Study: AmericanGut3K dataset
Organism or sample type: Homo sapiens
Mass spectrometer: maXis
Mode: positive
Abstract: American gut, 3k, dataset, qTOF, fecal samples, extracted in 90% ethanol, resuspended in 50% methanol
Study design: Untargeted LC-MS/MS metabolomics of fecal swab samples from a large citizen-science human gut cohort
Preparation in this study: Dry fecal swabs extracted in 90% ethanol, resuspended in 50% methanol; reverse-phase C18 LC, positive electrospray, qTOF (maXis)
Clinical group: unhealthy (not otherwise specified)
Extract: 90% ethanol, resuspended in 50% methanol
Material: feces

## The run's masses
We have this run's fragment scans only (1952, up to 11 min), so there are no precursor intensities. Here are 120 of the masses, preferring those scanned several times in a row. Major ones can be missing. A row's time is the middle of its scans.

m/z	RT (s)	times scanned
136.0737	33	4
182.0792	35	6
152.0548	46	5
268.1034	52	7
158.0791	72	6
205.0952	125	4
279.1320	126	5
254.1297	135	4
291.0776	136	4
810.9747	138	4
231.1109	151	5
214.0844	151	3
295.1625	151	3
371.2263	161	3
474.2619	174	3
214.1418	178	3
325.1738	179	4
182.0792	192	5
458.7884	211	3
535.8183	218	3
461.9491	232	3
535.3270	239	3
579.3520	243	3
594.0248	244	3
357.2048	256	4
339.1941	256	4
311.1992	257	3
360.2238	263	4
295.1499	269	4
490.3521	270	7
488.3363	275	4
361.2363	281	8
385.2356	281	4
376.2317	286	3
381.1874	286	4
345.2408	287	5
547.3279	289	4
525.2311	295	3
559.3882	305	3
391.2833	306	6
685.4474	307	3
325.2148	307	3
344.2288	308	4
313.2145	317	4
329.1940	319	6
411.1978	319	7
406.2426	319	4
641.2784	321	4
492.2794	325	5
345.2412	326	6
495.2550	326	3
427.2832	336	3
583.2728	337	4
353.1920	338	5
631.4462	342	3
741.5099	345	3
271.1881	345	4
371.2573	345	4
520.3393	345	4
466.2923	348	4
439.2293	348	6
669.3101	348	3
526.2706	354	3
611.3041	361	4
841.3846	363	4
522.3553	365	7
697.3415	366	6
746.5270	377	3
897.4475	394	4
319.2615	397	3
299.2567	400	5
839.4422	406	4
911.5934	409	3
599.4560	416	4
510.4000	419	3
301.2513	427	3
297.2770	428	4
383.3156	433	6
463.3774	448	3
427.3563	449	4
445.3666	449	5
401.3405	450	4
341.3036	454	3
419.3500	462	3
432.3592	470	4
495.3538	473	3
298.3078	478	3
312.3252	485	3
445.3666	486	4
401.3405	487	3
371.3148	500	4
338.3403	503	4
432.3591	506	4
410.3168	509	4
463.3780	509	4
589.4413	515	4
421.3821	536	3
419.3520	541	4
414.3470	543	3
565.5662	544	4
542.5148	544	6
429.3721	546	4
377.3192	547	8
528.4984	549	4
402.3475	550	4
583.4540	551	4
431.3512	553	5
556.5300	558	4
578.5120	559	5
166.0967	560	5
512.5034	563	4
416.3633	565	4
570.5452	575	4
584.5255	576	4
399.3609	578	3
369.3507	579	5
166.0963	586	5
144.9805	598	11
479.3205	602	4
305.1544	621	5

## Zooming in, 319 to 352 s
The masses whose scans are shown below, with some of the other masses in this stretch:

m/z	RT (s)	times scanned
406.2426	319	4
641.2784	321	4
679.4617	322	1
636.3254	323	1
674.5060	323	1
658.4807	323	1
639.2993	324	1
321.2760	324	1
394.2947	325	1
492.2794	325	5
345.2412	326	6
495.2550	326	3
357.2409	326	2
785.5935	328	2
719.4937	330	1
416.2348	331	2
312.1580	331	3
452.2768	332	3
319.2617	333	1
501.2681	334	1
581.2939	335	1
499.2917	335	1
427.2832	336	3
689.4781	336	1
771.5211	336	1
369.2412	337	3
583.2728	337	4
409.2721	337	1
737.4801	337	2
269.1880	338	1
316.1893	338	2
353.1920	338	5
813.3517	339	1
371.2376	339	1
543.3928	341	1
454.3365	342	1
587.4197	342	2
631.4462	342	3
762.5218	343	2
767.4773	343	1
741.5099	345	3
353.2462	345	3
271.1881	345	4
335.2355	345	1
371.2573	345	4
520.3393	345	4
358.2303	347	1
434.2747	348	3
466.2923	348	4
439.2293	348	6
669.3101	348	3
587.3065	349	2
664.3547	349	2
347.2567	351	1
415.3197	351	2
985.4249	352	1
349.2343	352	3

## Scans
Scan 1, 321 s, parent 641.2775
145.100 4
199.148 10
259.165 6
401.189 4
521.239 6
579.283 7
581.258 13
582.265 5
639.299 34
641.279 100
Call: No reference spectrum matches. No confident formula. Precursor loses C2H4O2 to 581.258.

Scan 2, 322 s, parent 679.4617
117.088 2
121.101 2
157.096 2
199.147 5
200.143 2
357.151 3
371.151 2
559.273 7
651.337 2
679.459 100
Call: Ion formula probably C33H68NaO12+. Another ion of the same compound would help confirm this.

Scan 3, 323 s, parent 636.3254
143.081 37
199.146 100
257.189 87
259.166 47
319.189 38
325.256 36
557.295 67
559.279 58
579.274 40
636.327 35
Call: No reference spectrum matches. No confident formula.

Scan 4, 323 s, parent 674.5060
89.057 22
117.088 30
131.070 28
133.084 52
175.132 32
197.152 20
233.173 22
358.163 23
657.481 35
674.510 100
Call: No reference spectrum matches. No confident formula. Precursor loses NH3 to 657.481. Small ions: 89.057 C4H9O2+. Possible markers: 89.057 (polyethylene glycol unit).

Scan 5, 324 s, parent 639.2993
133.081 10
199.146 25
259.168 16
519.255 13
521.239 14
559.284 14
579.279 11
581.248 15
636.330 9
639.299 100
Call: Ion formula probably C30H48NaO13+. This scan alone may not settle the call.
Peaks: m/z 259.168 C17H23O2+; m/z 521.239 C27H37O10+; m/z 559.284 C29H44NaO9+ (CH4O4 lost)

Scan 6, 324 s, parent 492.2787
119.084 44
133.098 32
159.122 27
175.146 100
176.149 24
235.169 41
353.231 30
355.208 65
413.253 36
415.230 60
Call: Composition C23H42NO10+; not identified further. This scan alone may not settle the call.
Peaks: m/z 119.084 C9H11+; m/z 133.098 C10H13+; m/z 175.146 C13H19+; m/z 235.169 C15H23O2+; m/z 353.231 C20H33O5+; m/z 355.208 C19H31O6+; m/z 413.253 C22H37O7+ (CH5NO3 lost); m/z 415.230 C21H35O8+ (C2H7NO2 lost)

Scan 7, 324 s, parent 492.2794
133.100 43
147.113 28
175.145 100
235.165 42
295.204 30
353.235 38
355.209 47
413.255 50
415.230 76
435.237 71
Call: Composition C23H42NO10+; not identified further. This scan alone may not settle the call.
Peaks: m/z 133.100 C10H13+; m/z 175.145 C13H19+; m/z 235.165 C15H23O2+; m/z 295.204 C21H27O+; m/z 355.209 C19H31O6+; m/z 413.255 C22H37O7+ (CH5NO3 lost); m/z 415.230 C21H35O8+ (C2H7NO2 lost)

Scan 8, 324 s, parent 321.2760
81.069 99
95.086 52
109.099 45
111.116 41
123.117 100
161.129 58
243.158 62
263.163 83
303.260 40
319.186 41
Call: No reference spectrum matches. No confident formula. Small ions: 123.117 C9H15+, 111.116 C8H15+, 95.086 C7H11+.

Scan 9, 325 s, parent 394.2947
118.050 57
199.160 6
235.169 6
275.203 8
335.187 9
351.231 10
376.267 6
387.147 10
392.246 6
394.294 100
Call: Ion formula probably C23H40NO4+. This scan alone may not settle the call.
Peaks: m/z 118.050 C4H8NO3+; m/z 235.169 C15H23O2+; m/z 394.294 precursor

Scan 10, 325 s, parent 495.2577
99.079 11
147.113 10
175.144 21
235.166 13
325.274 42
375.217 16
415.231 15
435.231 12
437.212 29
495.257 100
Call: Ion formula probably C24H40NaO9+. This scan alone may not settle the call.
Peaks: m/z 99.079 C6H11O+; m/z 325.274 C20H37O3+; m/z 375.217 C22H31O5+; m/z 435.231 C22H36NaO7+ (C2H4O2 lost); m/z 495.257 precursor

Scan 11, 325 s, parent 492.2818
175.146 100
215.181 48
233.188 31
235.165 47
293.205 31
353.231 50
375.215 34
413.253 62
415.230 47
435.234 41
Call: Ion C23H42NO10+, likely [M+NH4]+ of C23H38O10; structure open.
Peaks: m/z 175.146 C13H19+; m/z 233.188 C16H25O+; m/z 235.165 C15H23O2+; m/z 353.231 C20H33O5+; m/z 375.215 C22H31O5+; m/z 413.253 C22H37O7+ (CH5NO3 lost); m/z 415.230 C21H35O8+ (C2H7NO2 lost)

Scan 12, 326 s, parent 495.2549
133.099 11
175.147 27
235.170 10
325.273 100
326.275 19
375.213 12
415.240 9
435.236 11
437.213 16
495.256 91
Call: Ion formula probably C24H40NaO9+. This scan alone may not settle the call.
Peaks: m/z 175.147 C13H19+; m/z 235.170 C15H23O2+; m/z 325.273 C20H37O3+; m/z 415.240 C23H36NaO5+ (CH4O4 lost); m/z 495.256 precursor

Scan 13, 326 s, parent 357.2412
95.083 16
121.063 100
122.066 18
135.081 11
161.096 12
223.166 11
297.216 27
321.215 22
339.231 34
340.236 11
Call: Ion formula probably C23H33O3+.
Peaks: m/z 95.083 C7H11+; m/z 121.063 C8H9O+; m/z 135.081 C9H11O+; m/z 161.096 C11H13O+; m/z 223.166 C14H23O2+; m/z 297.216 C21H29O+ (C2H4O2 lost); m/z 339.231 C23H31O2+ (H2O lost)

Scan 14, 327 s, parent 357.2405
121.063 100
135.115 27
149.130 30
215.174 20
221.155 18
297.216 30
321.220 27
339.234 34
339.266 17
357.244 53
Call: Composition C23H33O3+; not identified further.
Structure candidates for C23H32O3 [M+H]+, most likely first: CC(=O)OC(C)C1CCC2C3CCC4=CC(=O)C=CC4(C)C3CCC12C 0.14; CC(C)C(=O)OC1CCC2C3CCC4=CC(=O)C=CC4(C)C3CCC12C 0.06; CCC(=O)OC1(C)CCC2C3CCC4=CC(=O)C=CC4(C)C3CCC21C 0.05; none of these 0.75
Peaks: m/z 121.063 C8H9O+; m/z 135.115 C10H15+; m/z 149.130 C11H17+; m/z 297.216 C21H29O+ (C2H4O2 lost); m/z 321.220 C23H29O+ (2 H2O lost)

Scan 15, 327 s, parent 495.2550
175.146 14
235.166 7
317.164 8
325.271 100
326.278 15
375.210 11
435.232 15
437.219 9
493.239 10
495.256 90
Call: Ion formula probably C24H40NaO9+. This scan alone may not settle the call.
Peaks: m/z 175.146 C13H19+; m/z 435.232 C22H36NaO7+ (C2H4O2 lost); m/z 495.256 precursor

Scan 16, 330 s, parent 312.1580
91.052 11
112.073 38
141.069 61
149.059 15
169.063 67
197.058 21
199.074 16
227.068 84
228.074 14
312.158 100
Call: [M+H]+ of C19H21NO3; best candidate, uncertain: Piperettine, O=C(C=CC=CC=Cc1ccc2c(c1)OCO2)N1CCCCC1. Class: Benzodioxoles.
Structure candidates for C19H21NO3 [M+H]+, most likely first: Piperettine, O=C(C=CC=CC=Cc1ccc2c(c1)OCO2)N1CCCCC1 0.68; none of these 0.32
Peaks: m/z 112.073 C6H10NO+; m/z 141.069 C11H9+; m/z 149.059 C9H9O2+; m/z 169.063 C12H9O+; m/z 197.058 C13H9O2+; m/z 199.074 C13H11O2+; m/z 227.068 C14H11O3+ (C5H11N lost); m/z 312.158 precursor

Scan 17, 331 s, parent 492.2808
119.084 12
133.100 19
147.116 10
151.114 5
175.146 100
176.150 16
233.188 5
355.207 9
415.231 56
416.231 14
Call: Ion C23H42NO10+, likely [M+NH4]+ of C23H38O10; structure open. Class: Carboxylic acids and derivatives.
Structure candidates for C23H38O10 [M+NH4]+, most likely first: (4,6,7,9-tetraacetyloxy-5-propyldecan-2-yl) acetate, CCCC(C(CC(C)OC(C)=O)OC(C)=O)C(OC(C)=O)C(CC(C)OC(C)=O)OC(C)=O 0.09; CCCC(CC(CC(CC(CC(C)OC(C)=O)OC(C)=O)OC(C)=O)OC(C)=O)OC(C)=O (in silico) 0.05; none of these 0.86
Peaks: m/z 119.084 C9H11+; m/z 133.100 C10H13+; m/z 147.116 C11H15+; m/z 175.146 C13H19+; m/z 233.188 C16H25O+; m/z 355.207 C19H31O6+; m/z 415.231 C21H35O8+ (C2H7NO2 lost)

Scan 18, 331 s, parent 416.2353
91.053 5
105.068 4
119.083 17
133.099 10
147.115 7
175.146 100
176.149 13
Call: [M+H]+ of C23H33N3O2S; best candidate, uncertain: Cc1cc(C(C)(C)C)cc(C)c1CN1CCN(c2ccc(S(N)(=O)=O)cc2)CC1.
Structure candidates for C23H33N3O2S [M+H]+, most likely first: Cc1cc(C(C)(C)C)cc(C)c1CN1CCN(c2ccc(S(N)(=O)=O)cc2)CC1 0.52; none of these 0.48
Peaks: m/z 91.053 C7H7+; m/z 105.068 C8H9+; m/z 119.083 C9H11+; m/z 133.099 C10H13+; m/z 147.115 C11H15+; m/z 175.146 C13H19+

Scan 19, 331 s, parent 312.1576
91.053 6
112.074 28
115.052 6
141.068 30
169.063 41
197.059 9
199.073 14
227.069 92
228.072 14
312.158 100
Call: Likely Piperettine, O=C(C=CC=CC=Cc1ccc2c(c1)OCO2)N1CCCCC1 (C19H21NO3, [M+H]+).
Structure candidates for C19H21NO3 [M+H]+, most likely first: Piperettine, O=C(C=CC=CC=Cc1ccc2c(c1)OCO2)N1CCCCC1 0.70; none of these 0.30
Peaks: m/z 91.053 C7H7+ benzyl/tropylium; m/z 112.074 C6H10NO+ (piece *C(=O)N1CCCCC1); m/z 115.052 C9H7+; m/z 141.068 C11H9+; m/z 169.063 C12H9O+; m/z 197.059 C13H9O2+; m/z 199.073 C13H11O2+ (piece *C=CC=CC=Cc1ccc2c(c1)OCO2); m/z 227.069 C14H11O3+ (piece *C(=O)C=CC=CC=Cc1ccc2c(c1)OCO2); m/z 312.158 precursor

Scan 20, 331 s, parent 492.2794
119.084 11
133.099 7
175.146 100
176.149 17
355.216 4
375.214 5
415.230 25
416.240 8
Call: Ion C23H42NO10+, likely [M+NH4]+ of C23H38O10; structure open.
Structure candidates for C23H38O10 [M+NH4]+, most likely first: (4,6,7,9-tetraacetyloxy-5-propyldecan-2-yl) acetate, CCCC(C(CC(C)OC(C)=O)OC(C)=O)C(OC(C)=O)C(CC(C)OC(C)=O)OC(C)=O 0.09; CCCC(CC(CC(CC(CC(C)OC(C)=O)OC(C)=O)OC(C)=O)OC(C)=O)OC(C)=O (in silico) 0.05; none of these 0.86
Peaks: m/z 119.084 C9H11+; m/z 133.099 C10H13+; m/z 175.146 C13H19+; m/z 375.214 C22H31O5+; m/z 415.230 C21H35O8+ (C2H7NO2 lost)

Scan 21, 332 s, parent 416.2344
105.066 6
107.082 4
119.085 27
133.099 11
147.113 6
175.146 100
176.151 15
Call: [M+H]+ of C23H33N3O2S; best candidate, uncertain: Cc1cc(C(C)(C)C)cc(C)c1CN1CCN(c2ccc(S(N)(=O)=O)cc2)CC1.
Structure candidates for C23H33N3O2S [M+H]+, most likely first: Cc1cc(C(C)(C)C)cc(C)c1CN1CCN(c2ccc(S(N)(=O)=O)cc2)CC1 0.52; none of these 0.48
Peaks: m/z 105.066 C3H9N2O2+; m/z 107.082 C3H11N2O2+; m/z 119.085 C9H11+; m/z 133.099 C10H13+; m/z 147.113 C6H15N2O2+; m/z 175.146 C13H19+

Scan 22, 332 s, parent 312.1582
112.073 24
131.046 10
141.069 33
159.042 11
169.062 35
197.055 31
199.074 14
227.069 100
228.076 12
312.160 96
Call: [M+H]+ of C19H21NO3; best candidate, uncertain: Piperettine, O=C(C=CC=CC=Cc1ccc2c(c1)OCO2)N1CCCCC1. Class: Benzodioxoles.
Structure candidates for C19H21NO3 [M+H]+, most likely first: Piperettine, O=C(C=CC=CC=Cc1ccc2c(c1)OCO2)N1CCCCC1 0.69; none of these 0.31
Peaks: m/z 112.073 C6H10NO+; m/z 141.069 C11H9+; m/z 159.042 C10H7O2+; m/z 169.062 C12H9O+; m/z 199.074 C13H11O2+; m/z 227.069 C14H11O3+ (C5H11N lost); m/z 312.160 precursor

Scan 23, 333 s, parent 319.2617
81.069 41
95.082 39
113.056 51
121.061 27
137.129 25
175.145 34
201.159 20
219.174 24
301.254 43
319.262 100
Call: Ion formula probably C21H35O2+.

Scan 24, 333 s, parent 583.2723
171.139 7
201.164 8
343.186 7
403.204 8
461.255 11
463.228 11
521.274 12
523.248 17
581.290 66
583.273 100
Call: Ion formula probably C27H44NaO12+. This scan alone may not settle the call.

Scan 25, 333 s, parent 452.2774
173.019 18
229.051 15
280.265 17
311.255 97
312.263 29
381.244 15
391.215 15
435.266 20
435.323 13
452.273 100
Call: A weak lead: LPE 16:1, C21H42NO7P, [M+H]+.
Peaks: m/z 173.019 C3H10O6P+; m/z 311.255 C19H35O3+; m/z 452.273 precursor

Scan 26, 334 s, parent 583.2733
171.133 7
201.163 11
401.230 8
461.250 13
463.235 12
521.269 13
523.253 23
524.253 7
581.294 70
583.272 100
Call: Ion formula probably C27H44NaO12+. This scan alone may not settle the call.

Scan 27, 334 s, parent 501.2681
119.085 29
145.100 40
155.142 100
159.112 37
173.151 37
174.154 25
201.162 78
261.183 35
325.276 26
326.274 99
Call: Ion C25H41O10+, likely [M+H]+ of C25H40O10; structure open. This scan alone may not settle the call.
Peaks: m/z 119.085 C9H11+; m/z 145.100 C11H13+; m/z 155.142 C10H19O+; m/z 173.151 C10H21O2+; m/z 201.162 C15H21+; m/z 261.183 C17H25O2+

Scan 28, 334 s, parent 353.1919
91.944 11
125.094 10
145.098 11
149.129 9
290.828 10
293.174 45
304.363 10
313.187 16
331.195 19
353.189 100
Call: Ion formula probably C17H30NaO6+. This scan alone may not settle the call.

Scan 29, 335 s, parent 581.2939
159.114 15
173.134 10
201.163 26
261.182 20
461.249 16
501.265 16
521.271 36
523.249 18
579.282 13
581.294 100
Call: Ion formula probably C30H45O11+. This scan alone may not settle the call.
Peaks: m/z 159.114 C12H15+; m/z 201.163 C15H21+; m/z 261.182 C17H25O2+; m/z 461.249 C26H37O7+; m/z 501.265 C25H41O10+ (C5H4O lost); m/z 521.271 C28H41O9+ (C2H4O2 lost); m/z 523.249 C27H39O10+ (C3H6O lost); m/z 581.294 precursor

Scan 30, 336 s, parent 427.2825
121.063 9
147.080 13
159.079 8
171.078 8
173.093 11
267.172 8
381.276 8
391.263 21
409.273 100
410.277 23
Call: Composition C27H39O4+; not identified further. This scan alone may not settle the call.
Peaks: m/z 121.063 C8H9O+; m/z 147.080 C10H11O+; m/z 159.079 C11H11O+; m/z 171.078 C12H11O+; m/z 173.093 C12H13O+; m/z 267.172 C19H23O+; m/z 381.276 C26H37O2+ (CH2O2 lost); m/z 391.263 C27H35O2+ (2 H2O lost); m/z 409.273 C27H37O3+ (H2O lost)

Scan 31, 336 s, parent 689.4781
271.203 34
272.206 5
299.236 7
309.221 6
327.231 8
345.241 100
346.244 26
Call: Ion formula probably C44H65O6+.
Peaks: m/z 271.203 C19H27O+; m/z 299.236 C21H31O+; m/z 327.231 C22H31O2+; m/z 345.241 C22H33O3+

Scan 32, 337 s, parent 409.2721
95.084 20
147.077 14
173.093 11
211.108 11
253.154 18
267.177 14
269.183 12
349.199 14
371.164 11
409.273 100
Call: Ion formula probably C27H37O3+. Another ion of the same compound would help confirm this.

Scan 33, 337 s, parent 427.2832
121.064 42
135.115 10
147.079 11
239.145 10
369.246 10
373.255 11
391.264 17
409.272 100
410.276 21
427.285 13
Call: Composition C27H39O4+; not identified further. This scan alone may not settle the call.
Structure candidates for C27H38O4 [M+H]+, most likely first: CC(CCCC(C)C1C(=O)CC2C3CCC4=CC(=O)C=CC4(C)C3CCC21C)C(=O)O 0.14; CC1CCC(C(C)C2CCC3C4C(O)CC5=CC(=O)C=CC5(C)C4CCC23C)OC1=O (in silico) 0.03; none of these 0.83
Peaks: m/z 121.064 C8H9O+; m/z 135.115 C10H15+; m/z 147.079 C10H11O+; m/z 391.264 C27H35O2+ (2 H2O lost); m/z 409.272 C27H37O3+ (H2O lost); m/z 427.285 precursor

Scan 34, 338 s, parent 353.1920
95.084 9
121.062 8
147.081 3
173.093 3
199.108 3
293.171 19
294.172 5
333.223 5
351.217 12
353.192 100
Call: Composition C17H30NaO6+; not identified further. This scan alone may not settle the call.
Peaks: m/z 147.081 C10H11O+; m/z 199.108 C14H15O+; m/z 293.171 C15H26NaO4+ (C2H4O2 lost); m/z 353.192 precursor

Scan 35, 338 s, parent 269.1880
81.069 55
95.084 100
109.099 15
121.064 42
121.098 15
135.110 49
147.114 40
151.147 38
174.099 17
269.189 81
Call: Composition C19H25O+; not identified further.
Structure candidates for C19H26O2 [M+H-H2O]+, most likely first: Boldenone, CC12C=CC(=O)C=C1CCC1C2CCC2(C)C(O)CCC12 0.10; none of these 0.90
Peaks: m/z 81.069 C6H9+; m/z 95.084 C7H11+; m/z 109.099 C8H13+; m/z 121.064 C8H9O+; m/z 121.098 C9H13+; m/z 151.147 C11H19+; m/z 269.189 precursor

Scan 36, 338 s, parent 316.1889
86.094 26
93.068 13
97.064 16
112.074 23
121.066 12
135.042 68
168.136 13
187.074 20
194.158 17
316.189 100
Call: Ion C19H26NO3+, likely [M+H]+ of C19H25NO3; structure open.
Structure candidates for C19H25NO3 [M+H]+, most likely first: piperettine, O=C(CCCCC=Cc1ccc2c(c1)OCO2)N1CCCCC1 0.45; none of these 0.55
Peaks: m/z 86.094 C5H12N+; m/z 93.068 C7H9+; m/z 97.064 C6H9O+; m/z 112.074 C6H10NO+; m/z 135.042 C8H7O2+; m/z 168.136 C10H18NO+; m/z 187.074 C12H11O2+; m/z 316.189 precursor

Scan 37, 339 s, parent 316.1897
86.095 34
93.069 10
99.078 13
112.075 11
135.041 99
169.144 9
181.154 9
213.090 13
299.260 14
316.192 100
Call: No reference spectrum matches. No confident formula. Small ions: 86.095 C5H12N+. Possible markers: 86.095 (leucine or isoleucine immonium).

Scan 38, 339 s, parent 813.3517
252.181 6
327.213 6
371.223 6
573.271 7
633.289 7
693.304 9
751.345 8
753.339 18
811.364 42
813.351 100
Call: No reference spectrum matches. No confident formula. Precursor loses C6H12O6 to 633.289.

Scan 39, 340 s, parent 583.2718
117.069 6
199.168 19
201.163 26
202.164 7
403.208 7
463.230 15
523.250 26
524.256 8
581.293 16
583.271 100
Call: Ion formula probably C27H44NaO12+.
Peaks: m/z 117.069 C9H9+; m/z 199.168 C12H23O2+; m/z 201.163 C15H21+; m/z 403.208 C21H32NaO6+; m/z 583.271 precursor

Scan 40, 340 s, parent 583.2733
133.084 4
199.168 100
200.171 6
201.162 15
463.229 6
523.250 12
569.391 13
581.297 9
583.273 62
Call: Ion formula probably C27H44NaO12+.
Peaks: m/z 133.084 C6H13O3+; m/z 199.168 C12H23O2+; m/z 583.273 precursor

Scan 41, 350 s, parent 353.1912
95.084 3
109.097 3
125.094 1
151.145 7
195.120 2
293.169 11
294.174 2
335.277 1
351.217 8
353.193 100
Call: Ion formula probably C17H30NaO6+. This scan alone may not settle the call.
Peaks: m/z 195.120 C8H19O5+; m/z 293.169 C15H26NaO4+ (C2H4O2 lost); m/z 353.193 precursor

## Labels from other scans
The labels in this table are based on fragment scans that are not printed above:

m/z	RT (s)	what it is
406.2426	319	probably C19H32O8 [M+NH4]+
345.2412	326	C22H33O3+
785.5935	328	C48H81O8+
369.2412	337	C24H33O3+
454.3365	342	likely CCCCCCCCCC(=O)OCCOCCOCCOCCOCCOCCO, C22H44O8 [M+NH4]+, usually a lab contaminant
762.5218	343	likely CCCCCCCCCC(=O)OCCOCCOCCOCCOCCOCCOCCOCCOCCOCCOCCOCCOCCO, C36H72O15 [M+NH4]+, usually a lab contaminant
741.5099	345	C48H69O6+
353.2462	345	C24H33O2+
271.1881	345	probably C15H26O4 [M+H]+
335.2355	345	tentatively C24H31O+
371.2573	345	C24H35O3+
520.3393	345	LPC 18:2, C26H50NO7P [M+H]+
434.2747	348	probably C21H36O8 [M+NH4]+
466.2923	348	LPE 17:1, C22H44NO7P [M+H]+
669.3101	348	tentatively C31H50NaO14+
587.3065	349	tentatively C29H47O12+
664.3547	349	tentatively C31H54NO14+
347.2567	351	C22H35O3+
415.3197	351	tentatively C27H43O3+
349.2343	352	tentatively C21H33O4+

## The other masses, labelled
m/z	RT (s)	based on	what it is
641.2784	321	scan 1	not assigned
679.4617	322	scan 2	tentatively C33H68NaO12+
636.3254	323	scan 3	not assigned
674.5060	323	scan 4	not assigned
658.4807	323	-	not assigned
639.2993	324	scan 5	tentatively C30H48NaO13+
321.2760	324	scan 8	not assigned
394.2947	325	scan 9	tentatively C23H40NO4+
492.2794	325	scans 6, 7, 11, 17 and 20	probably C23H38O10 [M+NH4]+
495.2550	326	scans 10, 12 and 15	tentatively C24H40NaO9+
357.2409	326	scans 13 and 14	tentatively C23H33O3+
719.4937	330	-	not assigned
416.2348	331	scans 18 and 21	tentatively Cc1cc(C(C)(C)C)cc(C)c1CN1CCN(c2ccc(S(N)(=O)=O)cc2)CC1, C23H33N3O2S [M+H]+
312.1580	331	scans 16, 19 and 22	likely Piperettine, C19H21NO3 [M+H]+
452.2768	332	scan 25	tentatively LPE 16:1, C21H42NO7P [M+H]+
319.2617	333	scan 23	tentatively C21H35O2+
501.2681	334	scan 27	probably C25H40O10 [M+H]+
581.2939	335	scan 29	tentatively C30H45O11+
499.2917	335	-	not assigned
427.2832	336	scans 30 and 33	probably C27H39O4+
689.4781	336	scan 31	tentatively C44H65O6+
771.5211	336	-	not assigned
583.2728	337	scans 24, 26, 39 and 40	tentatively C27H44NaO12+
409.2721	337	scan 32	tentatively C27H37O3+
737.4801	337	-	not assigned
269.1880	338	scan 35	C19H25O+
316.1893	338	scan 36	probably C19H25NO3 [M+H]+
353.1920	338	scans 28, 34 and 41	tentatively C17H30NaO6+
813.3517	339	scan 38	not assigned
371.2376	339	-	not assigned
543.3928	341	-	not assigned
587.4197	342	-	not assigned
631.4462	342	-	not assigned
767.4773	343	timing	probably [M+Na]+ of the molecule that gives 762.5218 (C36H72O15), usually a lab contaminant
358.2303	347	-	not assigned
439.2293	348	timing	probably [M+Na]+ of the molecule that gives 434.2747 (C21H36O8)
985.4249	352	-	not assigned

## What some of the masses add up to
- At 343 s, 2 masses probably come from one molecule, likely CCCCCCCCCC(=O)OCCOCCOCCOCCOCCOCCOCCOCCOCCOCCOCCOCCOCCO (C36H72O15), usually a lab contaminant: 762.5218 [M+NH4]+ and 767.4773 [M+Na]+.
- At 348 s, 2 masses probably come from one molecule, C21H36O8: 434.2747 [M+NH4]+ and 439.2293 [M+Na]+.